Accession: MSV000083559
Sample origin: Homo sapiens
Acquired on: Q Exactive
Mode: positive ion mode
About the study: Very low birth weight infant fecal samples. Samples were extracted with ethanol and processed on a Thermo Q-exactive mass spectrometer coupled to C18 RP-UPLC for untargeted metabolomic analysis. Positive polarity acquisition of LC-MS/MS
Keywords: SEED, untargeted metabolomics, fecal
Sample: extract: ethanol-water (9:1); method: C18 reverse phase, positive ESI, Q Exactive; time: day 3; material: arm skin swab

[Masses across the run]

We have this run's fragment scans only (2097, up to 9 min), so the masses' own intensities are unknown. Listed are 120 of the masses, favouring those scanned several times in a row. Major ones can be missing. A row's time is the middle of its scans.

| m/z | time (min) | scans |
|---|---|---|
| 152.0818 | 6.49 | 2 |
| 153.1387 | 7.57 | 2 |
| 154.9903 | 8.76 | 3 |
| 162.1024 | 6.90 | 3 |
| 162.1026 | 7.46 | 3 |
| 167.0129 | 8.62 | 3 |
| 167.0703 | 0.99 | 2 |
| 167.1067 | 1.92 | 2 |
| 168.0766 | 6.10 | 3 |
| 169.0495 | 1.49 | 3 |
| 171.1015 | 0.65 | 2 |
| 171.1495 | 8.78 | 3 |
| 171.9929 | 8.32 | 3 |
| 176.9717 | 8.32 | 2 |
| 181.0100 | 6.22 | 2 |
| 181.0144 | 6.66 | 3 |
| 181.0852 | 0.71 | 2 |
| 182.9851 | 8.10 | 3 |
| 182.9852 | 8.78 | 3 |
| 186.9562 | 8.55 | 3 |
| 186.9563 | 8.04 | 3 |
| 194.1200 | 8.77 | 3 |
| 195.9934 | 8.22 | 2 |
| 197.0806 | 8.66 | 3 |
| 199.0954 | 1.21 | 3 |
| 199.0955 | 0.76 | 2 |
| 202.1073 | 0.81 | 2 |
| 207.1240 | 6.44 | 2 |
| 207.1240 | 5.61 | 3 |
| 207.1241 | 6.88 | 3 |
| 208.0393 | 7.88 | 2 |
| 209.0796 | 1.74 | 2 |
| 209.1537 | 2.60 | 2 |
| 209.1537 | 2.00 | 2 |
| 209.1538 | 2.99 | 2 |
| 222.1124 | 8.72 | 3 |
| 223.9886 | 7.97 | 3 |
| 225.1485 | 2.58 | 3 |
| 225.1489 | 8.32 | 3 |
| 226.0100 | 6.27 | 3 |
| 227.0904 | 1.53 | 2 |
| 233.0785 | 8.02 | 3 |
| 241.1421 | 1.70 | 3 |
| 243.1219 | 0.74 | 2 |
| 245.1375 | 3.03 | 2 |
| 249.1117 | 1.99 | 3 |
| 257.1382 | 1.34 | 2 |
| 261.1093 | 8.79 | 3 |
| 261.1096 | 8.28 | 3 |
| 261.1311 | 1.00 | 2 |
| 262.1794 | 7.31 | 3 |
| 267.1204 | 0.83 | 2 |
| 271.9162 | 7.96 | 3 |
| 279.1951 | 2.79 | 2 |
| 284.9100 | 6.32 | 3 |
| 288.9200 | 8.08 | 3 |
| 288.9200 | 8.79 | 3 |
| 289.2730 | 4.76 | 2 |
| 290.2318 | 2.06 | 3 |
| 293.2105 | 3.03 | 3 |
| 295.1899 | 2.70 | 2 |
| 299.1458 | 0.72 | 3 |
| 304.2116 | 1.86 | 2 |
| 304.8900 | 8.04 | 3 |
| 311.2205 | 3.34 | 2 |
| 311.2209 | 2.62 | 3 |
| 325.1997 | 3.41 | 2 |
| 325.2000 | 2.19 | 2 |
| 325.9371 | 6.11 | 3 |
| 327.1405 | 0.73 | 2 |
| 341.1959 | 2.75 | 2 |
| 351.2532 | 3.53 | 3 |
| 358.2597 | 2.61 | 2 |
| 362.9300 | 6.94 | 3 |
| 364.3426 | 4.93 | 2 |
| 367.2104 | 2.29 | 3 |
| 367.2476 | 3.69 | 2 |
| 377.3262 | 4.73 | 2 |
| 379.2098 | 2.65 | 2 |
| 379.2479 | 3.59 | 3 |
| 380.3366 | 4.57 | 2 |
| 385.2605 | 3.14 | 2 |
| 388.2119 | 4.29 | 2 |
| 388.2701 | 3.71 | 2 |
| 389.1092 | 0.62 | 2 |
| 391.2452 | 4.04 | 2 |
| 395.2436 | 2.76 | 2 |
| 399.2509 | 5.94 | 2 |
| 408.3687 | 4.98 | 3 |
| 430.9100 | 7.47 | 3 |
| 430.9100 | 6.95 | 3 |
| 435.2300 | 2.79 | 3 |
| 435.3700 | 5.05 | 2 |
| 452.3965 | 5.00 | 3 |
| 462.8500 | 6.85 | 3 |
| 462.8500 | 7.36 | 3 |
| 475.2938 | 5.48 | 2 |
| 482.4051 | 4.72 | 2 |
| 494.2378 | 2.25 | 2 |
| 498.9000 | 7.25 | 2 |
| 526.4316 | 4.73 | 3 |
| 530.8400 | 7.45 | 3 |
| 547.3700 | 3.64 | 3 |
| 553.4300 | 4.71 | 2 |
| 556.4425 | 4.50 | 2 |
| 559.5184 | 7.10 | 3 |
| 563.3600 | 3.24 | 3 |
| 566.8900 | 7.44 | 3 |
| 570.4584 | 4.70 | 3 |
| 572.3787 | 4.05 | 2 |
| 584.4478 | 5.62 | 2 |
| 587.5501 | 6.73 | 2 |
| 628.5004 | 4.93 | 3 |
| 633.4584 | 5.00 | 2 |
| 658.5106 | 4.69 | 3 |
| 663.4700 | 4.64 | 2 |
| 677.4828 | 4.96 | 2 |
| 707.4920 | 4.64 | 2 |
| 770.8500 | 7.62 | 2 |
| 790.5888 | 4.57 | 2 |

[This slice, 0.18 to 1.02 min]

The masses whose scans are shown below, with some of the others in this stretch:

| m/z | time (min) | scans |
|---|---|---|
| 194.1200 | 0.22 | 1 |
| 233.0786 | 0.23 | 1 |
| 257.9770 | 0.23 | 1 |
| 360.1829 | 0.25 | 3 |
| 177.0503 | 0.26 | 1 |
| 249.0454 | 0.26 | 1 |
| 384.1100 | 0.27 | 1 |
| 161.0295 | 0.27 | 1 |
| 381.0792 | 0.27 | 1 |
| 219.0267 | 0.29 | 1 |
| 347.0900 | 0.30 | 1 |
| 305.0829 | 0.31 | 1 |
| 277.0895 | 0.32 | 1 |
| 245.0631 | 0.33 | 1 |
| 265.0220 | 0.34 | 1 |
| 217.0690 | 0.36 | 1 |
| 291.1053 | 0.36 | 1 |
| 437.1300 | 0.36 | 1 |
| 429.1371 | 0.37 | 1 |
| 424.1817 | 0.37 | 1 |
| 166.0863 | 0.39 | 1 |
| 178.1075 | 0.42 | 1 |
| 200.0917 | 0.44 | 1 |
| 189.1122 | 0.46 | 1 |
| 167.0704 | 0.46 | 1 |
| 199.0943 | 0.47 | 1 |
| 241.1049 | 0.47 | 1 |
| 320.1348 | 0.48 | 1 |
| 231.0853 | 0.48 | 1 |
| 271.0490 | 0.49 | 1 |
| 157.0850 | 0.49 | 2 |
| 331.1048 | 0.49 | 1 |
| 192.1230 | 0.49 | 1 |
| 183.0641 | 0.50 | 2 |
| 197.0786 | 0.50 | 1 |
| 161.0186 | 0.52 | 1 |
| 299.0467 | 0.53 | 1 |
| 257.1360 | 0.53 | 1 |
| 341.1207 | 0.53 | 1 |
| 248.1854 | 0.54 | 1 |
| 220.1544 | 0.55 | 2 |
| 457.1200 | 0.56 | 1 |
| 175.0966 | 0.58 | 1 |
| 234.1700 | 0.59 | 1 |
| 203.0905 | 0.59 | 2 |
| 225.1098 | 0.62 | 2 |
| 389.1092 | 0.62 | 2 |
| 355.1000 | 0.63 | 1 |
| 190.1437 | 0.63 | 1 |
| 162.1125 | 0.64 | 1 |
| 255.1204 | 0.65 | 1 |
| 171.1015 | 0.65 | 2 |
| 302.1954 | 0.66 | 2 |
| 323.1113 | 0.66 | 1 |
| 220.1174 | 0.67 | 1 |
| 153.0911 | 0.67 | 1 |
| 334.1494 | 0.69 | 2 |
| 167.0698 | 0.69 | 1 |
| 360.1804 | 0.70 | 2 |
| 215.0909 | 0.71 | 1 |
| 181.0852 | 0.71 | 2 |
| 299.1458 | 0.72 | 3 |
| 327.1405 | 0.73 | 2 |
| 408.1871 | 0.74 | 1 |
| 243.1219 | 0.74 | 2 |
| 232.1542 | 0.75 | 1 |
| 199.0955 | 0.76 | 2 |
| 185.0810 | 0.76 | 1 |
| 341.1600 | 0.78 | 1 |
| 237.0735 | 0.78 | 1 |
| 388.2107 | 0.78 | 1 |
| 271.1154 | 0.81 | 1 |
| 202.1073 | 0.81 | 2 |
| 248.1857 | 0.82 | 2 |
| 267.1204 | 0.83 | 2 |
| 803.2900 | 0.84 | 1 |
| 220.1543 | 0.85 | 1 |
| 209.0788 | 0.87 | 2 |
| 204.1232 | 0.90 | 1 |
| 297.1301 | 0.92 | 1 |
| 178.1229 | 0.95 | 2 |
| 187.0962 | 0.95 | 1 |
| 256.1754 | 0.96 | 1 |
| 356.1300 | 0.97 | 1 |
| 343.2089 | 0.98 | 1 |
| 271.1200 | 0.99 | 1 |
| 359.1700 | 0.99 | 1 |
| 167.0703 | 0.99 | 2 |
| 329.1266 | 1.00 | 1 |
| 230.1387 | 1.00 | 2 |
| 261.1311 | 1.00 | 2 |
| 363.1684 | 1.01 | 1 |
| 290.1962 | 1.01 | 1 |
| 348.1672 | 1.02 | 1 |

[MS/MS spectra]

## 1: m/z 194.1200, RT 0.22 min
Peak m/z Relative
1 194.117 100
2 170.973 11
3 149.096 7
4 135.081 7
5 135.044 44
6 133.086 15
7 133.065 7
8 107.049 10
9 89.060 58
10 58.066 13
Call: Ion C11H16NO2+, likely [M+H]+ of C11H15NO2; structure open. Estimated probability 0.85.
Peaks:
194.117: C11H16NO2+ (precursor)
149.096: C10H13O+ (loss of CH3NO)
135.081: C9H11O+ (loss of C2H5NO)
135.044: C8H7O2+ (loss of C3H9N)
133.065: C9H9O+ (loss of C2H7NO)
107.049: C7H7O+ (loss of C4H9NO)
58.066: C3H8N+ (loss of C8H8O2)

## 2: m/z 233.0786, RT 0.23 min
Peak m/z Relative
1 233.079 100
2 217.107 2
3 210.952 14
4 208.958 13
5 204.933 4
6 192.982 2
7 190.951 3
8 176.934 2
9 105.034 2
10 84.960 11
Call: Ion formula C11H14NaO4+; adduct and structure open. This ion alone may not settle the call.

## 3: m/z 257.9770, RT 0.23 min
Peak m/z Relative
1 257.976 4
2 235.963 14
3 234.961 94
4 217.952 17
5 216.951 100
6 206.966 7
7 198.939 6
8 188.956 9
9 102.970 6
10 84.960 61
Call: Reads as inorganic or metal-containing ion. Estimated probability 0.80.

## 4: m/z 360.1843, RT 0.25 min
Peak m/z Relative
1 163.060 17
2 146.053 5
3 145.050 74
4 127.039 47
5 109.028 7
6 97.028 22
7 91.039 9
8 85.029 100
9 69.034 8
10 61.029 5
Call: Ion C13H30NO10+, likely [M+NH4]+ of C13H26O10; structure open. Estimated probability 0.85.
Peaks:
163.060: C6H11O5+
145.050: C6H9O4+
127.039: C6H7O3+
109.028: C6H5O2+
97.028: C5H5O2+
91.039: C3H7O3+
85.029: C4H5O2+
69.034: C4H5O+
61.029: C2H5O2+

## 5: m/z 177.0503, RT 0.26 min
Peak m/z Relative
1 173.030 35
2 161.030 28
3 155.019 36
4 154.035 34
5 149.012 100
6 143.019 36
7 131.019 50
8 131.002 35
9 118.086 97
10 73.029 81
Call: Small ions: 73.029 C3H5O2+.

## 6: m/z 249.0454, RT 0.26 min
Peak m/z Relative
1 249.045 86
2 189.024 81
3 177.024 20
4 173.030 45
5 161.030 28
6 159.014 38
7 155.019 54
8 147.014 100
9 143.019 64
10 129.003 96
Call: Mass differences fit C2H4O2 to 189.024. Candidate ion formulas, none certain: C6H9N4O7+, score 0.13.

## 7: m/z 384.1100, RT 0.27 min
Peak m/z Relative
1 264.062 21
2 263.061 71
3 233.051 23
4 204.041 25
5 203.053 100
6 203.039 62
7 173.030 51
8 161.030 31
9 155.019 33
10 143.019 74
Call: Candidate ion formulas, none certain: C17H22NO7S+, score 0.39.

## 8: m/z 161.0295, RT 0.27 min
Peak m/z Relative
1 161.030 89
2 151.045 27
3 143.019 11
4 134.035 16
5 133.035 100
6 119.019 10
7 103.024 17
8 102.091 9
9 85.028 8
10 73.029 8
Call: Probably not a sample metabolite as such: magnesium adduct ion, MgC4H9O5+. A better scan would help confirm this. Estimated probability 0.92.

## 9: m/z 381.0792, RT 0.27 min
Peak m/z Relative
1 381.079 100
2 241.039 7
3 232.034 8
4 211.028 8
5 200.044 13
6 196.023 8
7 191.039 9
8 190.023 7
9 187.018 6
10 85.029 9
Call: Ion formula probably C12H22KO11+. A better scan would help confirm this. Estimated probability 0.76.
Peaks:
381.079: C12H22KO11+ (precursor)
85.029: C4H5O2+

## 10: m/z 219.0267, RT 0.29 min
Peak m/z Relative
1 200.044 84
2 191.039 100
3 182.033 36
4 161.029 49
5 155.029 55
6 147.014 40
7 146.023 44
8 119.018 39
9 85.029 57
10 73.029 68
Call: Ion formula probably C6H12KO6+. A better scan would help confirm this. Some main peaks are unassigned, so the spectrum may be mixed.

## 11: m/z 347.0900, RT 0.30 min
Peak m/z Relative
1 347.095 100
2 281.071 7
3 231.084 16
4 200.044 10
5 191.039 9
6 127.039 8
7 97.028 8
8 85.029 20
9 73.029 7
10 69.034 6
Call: Small ions: 85.029 C4H5O2+, 73.029 C3H5O2+.

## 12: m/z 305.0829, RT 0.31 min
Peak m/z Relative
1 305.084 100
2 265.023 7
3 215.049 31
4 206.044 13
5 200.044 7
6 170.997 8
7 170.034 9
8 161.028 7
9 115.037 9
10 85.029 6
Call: Ion formula probably C10H18NaO9+. A better scan would help confirm this.

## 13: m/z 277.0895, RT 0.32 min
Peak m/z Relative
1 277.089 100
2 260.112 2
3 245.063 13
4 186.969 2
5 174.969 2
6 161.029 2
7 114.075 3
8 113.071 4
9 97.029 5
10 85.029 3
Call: Ion C9H18NaO8+, likely [M+Na]+ of C9H18O8; structure open. Estimated probability 0.93.
Peaks:
277.089: C9H18NaO8+ (precursor)
245.063: C8H14NaO7+ (loss of CH4O)
97.029: C5H5O2+
85.029: C4H5O2+
Possible structures for C9H18O8 [M+Na]+ (probability):
2-methoxy-6-(1,2,3-trihydroxypropyl)oxane-3,4,5-triol, COC1OC(C(O)C(O)CO)C(O)C(O)C1O: 10%
COC1(CO)OC(C(O)CO)C(O)C(O)C1O (in silico): 5%
something else: 85%

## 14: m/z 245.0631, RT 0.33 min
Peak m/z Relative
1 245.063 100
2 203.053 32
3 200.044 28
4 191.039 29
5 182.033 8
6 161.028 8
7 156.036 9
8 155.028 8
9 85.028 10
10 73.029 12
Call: Ion formula probably C8H14NaO7+. A better scan would help confirm this.

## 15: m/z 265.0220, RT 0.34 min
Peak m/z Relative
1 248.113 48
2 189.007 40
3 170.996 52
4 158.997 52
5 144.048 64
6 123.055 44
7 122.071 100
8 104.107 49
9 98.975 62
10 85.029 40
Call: Probably not a sample metabolite as such: calcium adduct ion, CaC7H13O8+. A better scan would help confirm this. Estimated probability 0.92.

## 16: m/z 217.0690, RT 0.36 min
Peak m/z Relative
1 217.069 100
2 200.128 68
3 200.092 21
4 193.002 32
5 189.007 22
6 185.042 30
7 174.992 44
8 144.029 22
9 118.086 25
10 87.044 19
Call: Ion formula probably C7H14NaO6+.

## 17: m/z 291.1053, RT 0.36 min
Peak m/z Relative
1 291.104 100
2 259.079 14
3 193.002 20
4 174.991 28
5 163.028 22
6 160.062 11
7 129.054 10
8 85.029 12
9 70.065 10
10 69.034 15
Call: Mass differences fit CH4O to 259.079. Small ions: 85.029 C4H5O2+, 70.065 C4H8N+. Often a marker: 70.065 (proline immonium); isomers are possible.

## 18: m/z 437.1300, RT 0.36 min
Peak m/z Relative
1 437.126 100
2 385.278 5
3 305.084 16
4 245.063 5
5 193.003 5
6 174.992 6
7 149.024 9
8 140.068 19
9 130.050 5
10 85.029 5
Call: Small ions: 130.050 C5H8NO3+, 85.029 C4H5O2+.

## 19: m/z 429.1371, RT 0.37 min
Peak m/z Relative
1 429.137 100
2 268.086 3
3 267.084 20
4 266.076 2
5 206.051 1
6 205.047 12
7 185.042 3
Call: [M+Na]+ of C17H26O11; a weak lead is COc1cc(C(O)C(O)CO)cc(OC)c1OC1OC(CO)C(O)C(O)C1O or something close to it. Estimated probability 0.69. Class: Organooxygen compounds.
Peaks:
429.137: C17H26NaO11+ (precursor)
267.084: C11H16NaO6+ (loss of C6H10O5)
266.076: C11H15NaO6+•
205.047: C9H10NaO4+
185.042: C6H10NaO5+

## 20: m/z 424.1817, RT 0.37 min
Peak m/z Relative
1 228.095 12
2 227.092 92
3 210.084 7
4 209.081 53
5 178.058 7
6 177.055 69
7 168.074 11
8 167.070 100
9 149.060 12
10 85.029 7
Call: Comes out with scan 19, and the two masses fit one molecule, C17H26O11, as [M+Na]+ there and [M+NH4]+ here. The ion is then C17H30NO11+.
Peaks:
227.092: C11H15O5+ (loss of C6H15NO6)
209.081: C11H13O4+
177.055: C10H9O3+
167.070: C9H11O3+
149.060: C9H9O2+
85.029: C4H5O2+
Possible structures for C17H26O11 [M+NH4]+ (probability):
COc1cc(C(O)C(O)CO)cc(OC)c1OC1OC(CO)C(O)C(O)C1O: 15%
COc1cc(C(O)C(CO)OC2OC(CO)C(O)C(O)C2O)cc(OC)c1O: 13%
COc1cc(C(OC2OC(CO)C(O)C(O)C2O)C(O)CO)cc(OC)c1O: 12%
COc1cc(C(O)C(O)COC2OC(CO)C(O)C(O)C2O)cc(OC)c1O: 3%
something else: 57%

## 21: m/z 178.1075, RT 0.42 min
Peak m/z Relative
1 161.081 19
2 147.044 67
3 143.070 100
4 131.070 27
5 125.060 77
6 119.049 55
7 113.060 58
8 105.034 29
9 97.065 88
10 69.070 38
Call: Ion C7H16NO4+, likely [M+NH4]+ of C7H12O4; structure open. Estimated probability 0.98.
Peaks:
161.081: C7H13O4+ (loss of NH3)
143.070: C7H11O3+ (loss of H2O + NH3)
131.070: C6H11O3+ (loss of CH5NO)
125.060: C7H9O2+ (loss of 2 H2O + NH3)
113.060: C6H9O2+
97.065: C6H9O+
69.070: C5H9+ (loss of C2H7NO4)

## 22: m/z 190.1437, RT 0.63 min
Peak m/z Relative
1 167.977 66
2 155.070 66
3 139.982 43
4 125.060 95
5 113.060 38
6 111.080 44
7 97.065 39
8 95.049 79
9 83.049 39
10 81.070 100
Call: Ion C9H20NO3+, likely [M+NH4]+ of C9H16O3; structure open. Estimated probability 0.90.
Peaks:
113.060: C6H9O2+
111.080: C7H11O+
97.065: C6H9O+
95.049: C6H7O+
83.049: C5H7O+
81.070: C6H9+

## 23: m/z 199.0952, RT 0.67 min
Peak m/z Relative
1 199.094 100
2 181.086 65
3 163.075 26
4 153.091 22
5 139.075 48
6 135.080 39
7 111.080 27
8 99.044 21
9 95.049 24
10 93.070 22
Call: Mass differences fit H2O to 181.086, 2 H2O to 163.075, C2H4O2 to 139.075, CH2O2 + H2O to 135.080. Candidate ion formulas, none certain: C10H15O4+, score 0.88. The first would be C10H14O4 as [M+H]+. Assuming C10H15O4+: assigned ions: 181.086 C10H13O3+, 163.075 C10H11O2+, 153.091 C9H13O2+, 139.075 C8H11O2+, 135.080 C9H11O+, 111.080 C7H11O+, 99.044 C5H7O2+, 95.049 C6H7O+, 93.070 C7H9+.

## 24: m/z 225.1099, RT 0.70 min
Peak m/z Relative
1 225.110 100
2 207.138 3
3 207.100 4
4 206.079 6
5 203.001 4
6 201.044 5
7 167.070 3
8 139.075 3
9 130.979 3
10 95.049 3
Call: Ion C10H18NaO4+, likely [M+Na]+ of C10H18O4; structure open.

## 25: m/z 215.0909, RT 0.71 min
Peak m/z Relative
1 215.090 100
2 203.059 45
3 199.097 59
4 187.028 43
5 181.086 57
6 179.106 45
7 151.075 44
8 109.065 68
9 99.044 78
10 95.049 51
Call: Ion C10H15O5+, likely [M+H]+ of C10H14O5; structure open. A better scan would help confirm this. Estimated probability 0.76.
Peaks:
215.090: C10H15O5+ (precursor)
151.075: C9H11O2+ (loss of CH2O2 + H2O)
109.065: C7H9O+ (loss of C3H6O4)
99.044: C5H7O2+ (loss of C5H8O3)
95.049: C6H7O+ (loss of C4H8O4)

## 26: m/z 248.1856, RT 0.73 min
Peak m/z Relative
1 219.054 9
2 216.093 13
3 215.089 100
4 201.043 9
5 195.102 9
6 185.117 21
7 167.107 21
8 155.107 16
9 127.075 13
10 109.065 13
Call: Ion formula probably C12H26NO4+.

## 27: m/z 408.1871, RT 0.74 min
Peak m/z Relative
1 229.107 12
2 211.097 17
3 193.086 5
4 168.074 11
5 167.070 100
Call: [M+NH4]+ of C17H26O10; a weak lead is COc1cc(CC(O)CO)cc(OC)c1OC1OC(CO)C(O)C(O)C1O or something close to it. Estimated probability 0.53.
Peaks:
229.107: C11H17O5+ (loss of C6H13NO5)
211.097: C11H15O4+ (loss of C6H15NO6)
193.086: C11H13O3+
167.070: C9H11O3+

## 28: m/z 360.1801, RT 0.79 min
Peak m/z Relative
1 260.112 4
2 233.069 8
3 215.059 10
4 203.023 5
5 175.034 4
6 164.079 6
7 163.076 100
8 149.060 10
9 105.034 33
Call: Tentatively Di(propylene glycol) dibenzoate, CC(COCC(C)OC(=O)c1ccccc1)OC(=O)c1ccccc1 (C20H22O5, [M+NH4]+). Estimated probability 0.60. Class: Benzene and substituted derivatives.
Peaks:
215.059: C12H9NO3+•
163.076: C10H11O2+ (loss of C10H15NO3)
149.060: C9H9O2+
105.034: C7H5O+
Possible structures for C20H22O5 [M+NH4]+ (probability):
Di(propylene glycol) dibenzoate, CC(COCC(C)OC(=O)c1ccccc1)OC(=O)c1ccccc1: 60%
2-(2-benzoyloxypropoxy)propyl benzoate, CC(COC(=O)c1ccccc1)OCC(C)OC(=O)c1ccccc1: 14%
2-(1-benzoyloxypropan-2-yloxy)propyl benzoate, CC(COC(=O)c1ccccc1)OC(C)COC(=O)c1ccccc1: 6%
3-(3-benzoyloxypropoxy)propyl benzoate, O=C(OCCCOCCCOC(=O)c1ccccc1)c1ccccc1: 4%
something else: 16%

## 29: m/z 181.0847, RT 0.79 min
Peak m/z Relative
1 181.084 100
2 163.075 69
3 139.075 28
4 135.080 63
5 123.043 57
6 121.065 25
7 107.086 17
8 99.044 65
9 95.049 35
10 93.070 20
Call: Mass differences fit CH2O2 to 135.080, C2H4O2 to 121.065. Candidate ion formulas, none certain: C10H13O3+, score 0.90. The first would be C10H12O3 as [M+H]+. Assuming C10H13O3+: fragments: 163.075 C10H11O2+, 139.075 C8H11O2+, 135.080 C9H11O+, 123.043 C7H7O2+, 121.065 C8H9O+, 107.086 C8H11+, 99.044 C5H7O2+, 95.049 C6H7O+, 93.070 C7H9+. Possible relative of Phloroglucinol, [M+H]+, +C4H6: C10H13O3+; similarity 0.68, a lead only.

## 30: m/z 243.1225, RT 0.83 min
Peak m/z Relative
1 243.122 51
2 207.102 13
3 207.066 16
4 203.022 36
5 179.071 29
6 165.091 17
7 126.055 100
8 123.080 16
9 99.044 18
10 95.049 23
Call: Ion formula probably C12H19O5+. A better scan would help confirm this. Estimated probability 0.77.
Peaks:
243.122: C12H19O5+ (precursor)
207.102: C12H15O3+ (loss of 2 H2O)
179.071: C10H11O3+
165.091: C10H13O2+ (loss of C2H6O3)
99.044: C5H7O2+ (loss of C7H12O3)
95.049: C6H7O+ (loss of C6H12O4)

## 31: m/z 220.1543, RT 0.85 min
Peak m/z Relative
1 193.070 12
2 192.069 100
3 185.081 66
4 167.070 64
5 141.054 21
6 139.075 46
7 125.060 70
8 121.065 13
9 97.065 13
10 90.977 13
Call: Ion formula C10H22NO4+; adduct and structure open. A better scan would help confirm this. Some main peaks are unassigned, so the spectrum may be mixed.

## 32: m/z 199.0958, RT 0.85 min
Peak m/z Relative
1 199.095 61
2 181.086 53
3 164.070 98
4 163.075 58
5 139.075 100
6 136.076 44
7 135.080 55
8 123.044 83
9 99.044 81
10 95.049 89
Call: Mass differences fit H2O to 181.086, 2 H2O to 163.075, C2H4O2 to 139.075, CH2O2 + H2O to 135.080.

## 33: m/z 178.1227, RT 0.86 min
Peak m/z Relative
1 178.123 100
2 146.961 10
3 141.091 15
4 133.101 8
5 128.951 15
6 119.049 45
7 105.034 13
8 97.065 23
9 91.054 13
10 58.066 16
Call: Tentatively trimethyl(phenacyl)azanium, C[N+](C)(C)CC(=O)c1ccccc1 (C11H16NO, [M]+). Estimated probability 0.62.
Peaks:
178.123: C11H16NO+ (precursor)
119.049: C8H7O+ (loss of C3H9N)
105.034: C7H5O+ (loss of C4H11N)
97.065: C6H9O+ (loss of C5H7N)
91.054: C7H7+ (loss of C4H9NO)
58.066: C3H8N+ (loss of C8H8O)
Possible structures for C11H16NO [M]+ (probability):
trimethyl(phenacyl)azanium, C[N+](C)(C)CC(=O)c1ccccc1: 62%
something else: 38%

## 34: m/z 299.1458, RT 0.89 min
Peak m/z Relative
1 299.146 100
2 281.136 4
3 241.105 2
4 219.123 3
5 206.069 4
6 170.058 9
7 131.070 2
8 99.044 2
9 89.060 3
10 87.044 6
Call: Ion formula probably C13H24NaO6+. A better scan would help confirm this. Estimated probability 0.70.
Peaks:
299.146: C13H24NaO6+ (precursor)
281.136: C13H22NaO5+ (loss of H2O)
241.105: C10H18NaO5+ (loss of C3H6O)
219.123: C10H19O5+ (loss of C3H5NaO)
131.070: C6H11O3+ (loss of C7H13NaO3)
99.044: C5H7O2+
89.060: C4H9O2+
87.044: C4H7O2+

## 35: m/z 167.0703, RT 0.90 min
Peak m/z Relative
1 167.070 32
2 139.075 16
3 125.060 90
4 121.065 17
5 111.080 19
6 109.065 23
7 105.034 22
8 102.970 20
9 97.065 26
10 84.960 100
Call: Ion formula C9H11O3+; adduct and structure open. Estimated probability 1.00.
Peaks:
167.070: C9H11O3+ (precursor)
139.075: C8H11O2+ (loss of CO)
125.060: C7H9O2+ (loss of C2H2O)
121.065: C8H9O+ (loss of CH2O2)
111.080: C7H11O+ (loss of C2O2)
109.065: C7H9O+ (loss of C2H2O2)
105.034: C7H5O+ (loss of C2H6O2)
97.065: C6H9O+ (loss of C3H2O2)

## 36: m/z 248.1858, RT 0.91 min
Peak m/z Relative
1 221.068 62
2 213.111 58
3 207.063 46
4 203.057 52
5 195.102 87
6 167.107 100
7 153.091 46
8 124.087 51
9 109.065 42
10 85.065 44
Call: Ion formula probably C12H26NO4+. A better scan would help confirm this. Estimated probability 0.88.
Peaks:
167.107: C10H15O2+
153.091: C9H13O2+
109.065: C7H9O+
85.065: C5H9O+ (loss of C7H17NO3)

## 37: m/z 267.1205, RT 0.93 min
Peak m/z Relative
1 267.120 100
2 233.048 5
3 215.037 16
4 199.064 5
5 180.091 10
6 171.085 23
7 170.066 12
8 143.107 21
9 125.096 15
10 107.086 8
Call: Ion C12H20NaO5+, likely [M+Na]+ of C12H20O5; structure open.

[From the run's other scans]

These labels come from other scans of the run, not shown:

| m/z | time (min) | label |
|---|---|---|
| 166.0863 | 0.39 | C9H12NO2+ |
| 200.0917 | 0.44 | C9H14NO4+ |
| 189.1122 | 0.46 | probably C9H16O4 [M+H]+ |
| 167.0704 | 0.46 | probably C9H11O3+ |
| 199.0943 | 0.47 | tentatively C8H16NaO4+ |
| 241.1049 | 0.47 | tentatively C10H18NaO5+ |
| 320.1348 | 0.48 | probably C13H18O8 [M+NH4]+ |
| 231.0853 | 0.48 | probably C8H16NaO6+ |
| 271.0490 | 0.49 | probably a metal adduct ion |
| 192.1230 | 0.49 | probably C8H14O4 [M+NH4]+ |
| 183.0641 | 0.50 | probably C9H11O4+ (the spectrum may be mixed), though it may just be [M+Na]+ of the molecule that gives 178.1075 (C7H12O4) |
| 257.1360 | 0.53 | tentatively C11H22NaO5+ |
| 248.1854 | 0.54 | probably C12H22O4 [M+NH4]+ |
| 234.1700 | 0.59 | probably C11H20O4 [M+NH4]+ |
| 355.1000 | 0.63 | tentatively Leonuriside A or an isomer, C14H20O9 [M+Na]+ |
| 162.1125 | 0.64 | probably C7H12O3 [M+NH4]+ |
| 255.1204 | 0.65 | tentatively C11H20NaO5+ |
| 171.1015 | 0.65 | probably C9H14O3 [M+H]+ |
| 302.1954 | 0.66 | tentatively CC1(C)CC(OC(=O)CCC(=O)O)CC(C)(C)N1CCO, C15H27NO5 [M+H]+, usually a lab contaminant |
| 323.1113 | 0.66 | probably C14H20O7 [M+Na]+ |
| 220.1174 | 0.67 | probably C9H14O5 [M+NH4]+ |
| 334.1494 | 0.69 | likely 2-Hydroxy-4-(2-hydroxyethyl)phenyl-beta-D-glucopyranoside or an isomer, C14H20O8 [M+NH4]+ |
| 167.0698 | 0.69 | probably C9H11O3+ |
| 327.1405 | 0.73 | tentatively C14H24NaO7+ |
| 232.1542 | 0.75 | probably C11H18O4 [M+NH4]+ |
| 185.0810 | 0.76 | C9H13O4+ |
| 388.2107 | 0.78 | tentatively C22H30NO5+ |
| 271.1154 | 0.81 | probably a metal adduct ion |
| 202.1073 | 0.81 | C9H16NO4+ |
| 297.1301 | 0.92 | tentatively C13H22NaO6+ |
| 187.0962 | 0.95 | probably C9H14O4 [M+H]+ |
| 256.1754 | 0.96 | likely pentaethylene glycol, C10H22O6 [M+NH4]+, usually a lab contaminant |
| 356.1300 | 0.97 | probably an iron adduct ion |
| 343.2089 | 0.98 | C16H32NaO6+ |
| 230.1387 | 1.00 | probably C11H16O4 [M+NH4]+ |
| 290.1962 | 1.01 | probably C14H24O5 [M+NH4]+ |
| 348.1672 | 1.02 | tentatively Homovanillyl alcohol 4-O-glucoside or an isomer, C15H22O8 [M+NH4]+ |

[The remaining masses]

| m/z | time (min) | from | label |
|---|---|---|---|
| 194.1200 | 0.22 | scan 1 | probably C11H15NO2 [M+H]+ |
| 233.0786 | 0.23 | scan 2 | probably C11H14NaO4+ |
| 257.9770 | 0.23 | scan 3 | probably an inorganic or metal-containing ion |
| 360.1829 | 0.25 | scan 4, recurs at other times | probably C13H26O10 [M+NH4]+ (perhaps background, or a peak's tail) |
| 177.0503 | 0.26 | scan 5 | unlabelled |
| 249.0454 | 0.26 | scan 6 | unlabelled |
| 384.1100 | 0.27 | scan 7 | unlabelled |
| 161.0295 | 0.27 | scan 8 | probably a magnesium adduct ion |
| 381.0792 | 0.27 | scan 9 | tentatively C12H22KO11+ |
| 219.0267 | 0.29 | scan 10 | tentatively C6H12KO6+ (the spectrum may be mixed) |
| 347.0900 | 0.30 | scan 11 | unlabelled |
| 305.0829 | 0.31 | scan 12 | tentatively C10H18NaO9+ |
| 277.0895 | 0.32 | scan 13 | probably C9H18O8 [M+Na]+ |
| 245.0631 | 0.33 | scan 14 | tentatively C8H14NaO7+ |
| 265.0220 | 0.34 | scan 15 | probably a calcium adduct ion |
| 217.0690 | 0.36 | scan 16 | tentatively C7H14NaO6+ |
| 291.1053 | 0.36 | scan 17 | unlabelled |
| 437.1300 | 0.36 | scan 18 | unlabelled |
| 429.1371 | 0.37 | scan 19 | tentatively COc1cc(C(O)C(O)CO)cc(OC)c1OC1OC(CO)C(O)C(O)C1O or an isomer, C17H26O11 [M+Na]+ |
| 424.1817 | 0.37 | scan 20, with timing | probably [M+NH4]+ of the molecule that gives 429.1371 (C17H26O11) |
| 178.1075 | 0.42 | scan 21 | probably C7H12O4 [M+NH4]+ |
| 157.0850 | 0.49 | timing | probably [M+H-H2O]+ of the molecule that gives 192.1230 (C8H14O4) |
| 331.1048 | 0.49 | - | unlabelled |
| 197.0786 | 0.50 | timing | probably [M+Na]+ of the molecule that gives 192.1230 (C8H14O4) |
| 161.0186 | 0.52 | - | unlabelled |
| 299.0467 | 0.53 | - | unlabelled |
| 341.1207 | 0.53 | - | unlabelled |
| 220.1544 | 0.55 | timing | probably [M+NH4]+ of the molecule that gives 225.1098 (C10H18O4) |
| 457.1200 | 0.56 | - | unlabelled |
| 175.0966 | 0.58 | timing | probably [M+H]+ of the molecule that gives 192.1230 (C8H14O4) |
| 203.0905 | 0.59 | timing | probably [M+H]+ of the molecule that gives 220.1174 (C9H14O5) |
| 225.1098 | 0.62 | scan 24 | probably C10H18O4 [M+Na]+ |
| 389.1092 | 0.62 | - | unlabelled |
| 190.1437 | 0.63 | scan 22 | probably C9H16O3 [M+NH4]+ |
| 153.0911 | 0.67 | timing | probably [M+H-H2O]+ of the molecule that gives 171.1015 (C9H14O3) |
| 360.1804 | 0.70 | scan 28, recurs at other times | tentatively Di(propylene glycol) dibenzoate, C20H22O5 [M+NH4]+, usually a lab contaminant (perhaps background, or a peak's tail) |
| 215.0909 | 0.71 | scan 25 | probably C10H14O5 [M+H]+ |
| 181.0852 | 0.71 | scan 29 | unlabelled |
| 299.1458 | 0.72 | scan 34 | tentatively C13H24NaO6+ |
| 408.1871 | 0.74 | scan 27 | tentatively COc1cc(CC(O)CO)cc(OC)c1OC1OC(CO)C(O)C(O)C1O or an isomer, C17H26O10 [M+NH4]+ |
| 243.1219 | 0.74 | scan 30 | tentatively C12H19O5+ |
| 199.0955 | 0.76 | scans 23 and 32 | unlabelled |
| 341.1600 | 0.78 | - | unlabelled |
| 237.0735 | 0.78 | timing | probably [M+Na]+ of the molecule that gives 215.0909 (C10H14O5) |
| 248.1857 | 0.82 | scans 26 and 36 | tentatively C12H26NO4+ |
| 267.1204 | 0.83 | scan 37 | probably C12H20O5 [M+Na]+ |
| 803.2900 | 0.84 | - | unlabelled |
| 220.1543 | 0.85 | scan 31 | probably C10H22NO4+ (the spectrum may be mixed) |
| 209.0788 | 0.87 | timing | probably [M+Na]+ of the molecule that gives 187.0962 (C9H14O4) |
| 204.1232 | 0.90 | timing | probably [M+NH4]+ of the molecule that gives 187.0962 (C9H14O4) |
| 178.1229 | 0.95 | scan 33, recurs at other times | tentatively trimethyl(phenacyl)azanium, C11H16NO [M]+ (perhaps background, or a peak's tail) |
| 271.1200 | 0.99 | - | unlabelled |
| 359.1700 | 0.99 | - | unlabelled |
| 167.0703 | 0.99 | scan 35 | C9H11O3+ |
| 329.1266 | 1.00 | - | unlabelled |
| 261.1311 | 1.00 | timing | probably [M+Na]+ of the molecule that gives 256.1754 (likely pentaethylene glycol), usually a lab contaminant |
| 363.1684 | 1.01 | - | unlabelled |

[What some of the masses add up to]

- At 0.37 min, 2 masses probably come from one molecule, tentatively COc1cc(C(O)C(O)CO)cc(OC)c1OC1OC(CO)C(O)C(O)C1O or an isomer (C17H26O11): 429.1371 [M+Na]+ and 424.1817 [M+NH4]+.
- At 0.49 min, 4 masses probably come from one molecule, C8H14O4: 192.1230 [M+NH4]+, 175.0966 [M+H]+, 197.0786 [M+Na]+ and 157.0850 [M+H-H2O]+.
- At 0.62 min, 2 masses probably come from one molecule, C10H18O4: 225.1098 [M+Na]+ and 220.1544 [M+NH4]+.
- At 0.65 min, 2 masses probably come from one molecule, C9H14O3: 171.1015 [M+H]+ and 153.0911 [M+H-H2O]+.
- At 0.67 min, 2 masses probably come from one molecule, C9H14O5: 220.1174 [M+NH4]+ and 203.0905 [M+H]+.
- At 0.71 min, 2 masses probably come from one molecule, C10H14O5: 215.0909 [M+H]+ and 237.0735 [M+Na]+.
- At 0.95 min, 3 masses probably come from one molecule, C9H14O4: 187.0962 [M+H]+, 209.0788 [M+Na]+ and 204.1232 [M+NH4]+.
- At 0.96 min, 2 masses probably come from one molecule, likely pentaethylene glycol (C10H22O6), usually a lab contaminant: 256.1754 [M+NH4]+ and 261.1311 [M+Na]+.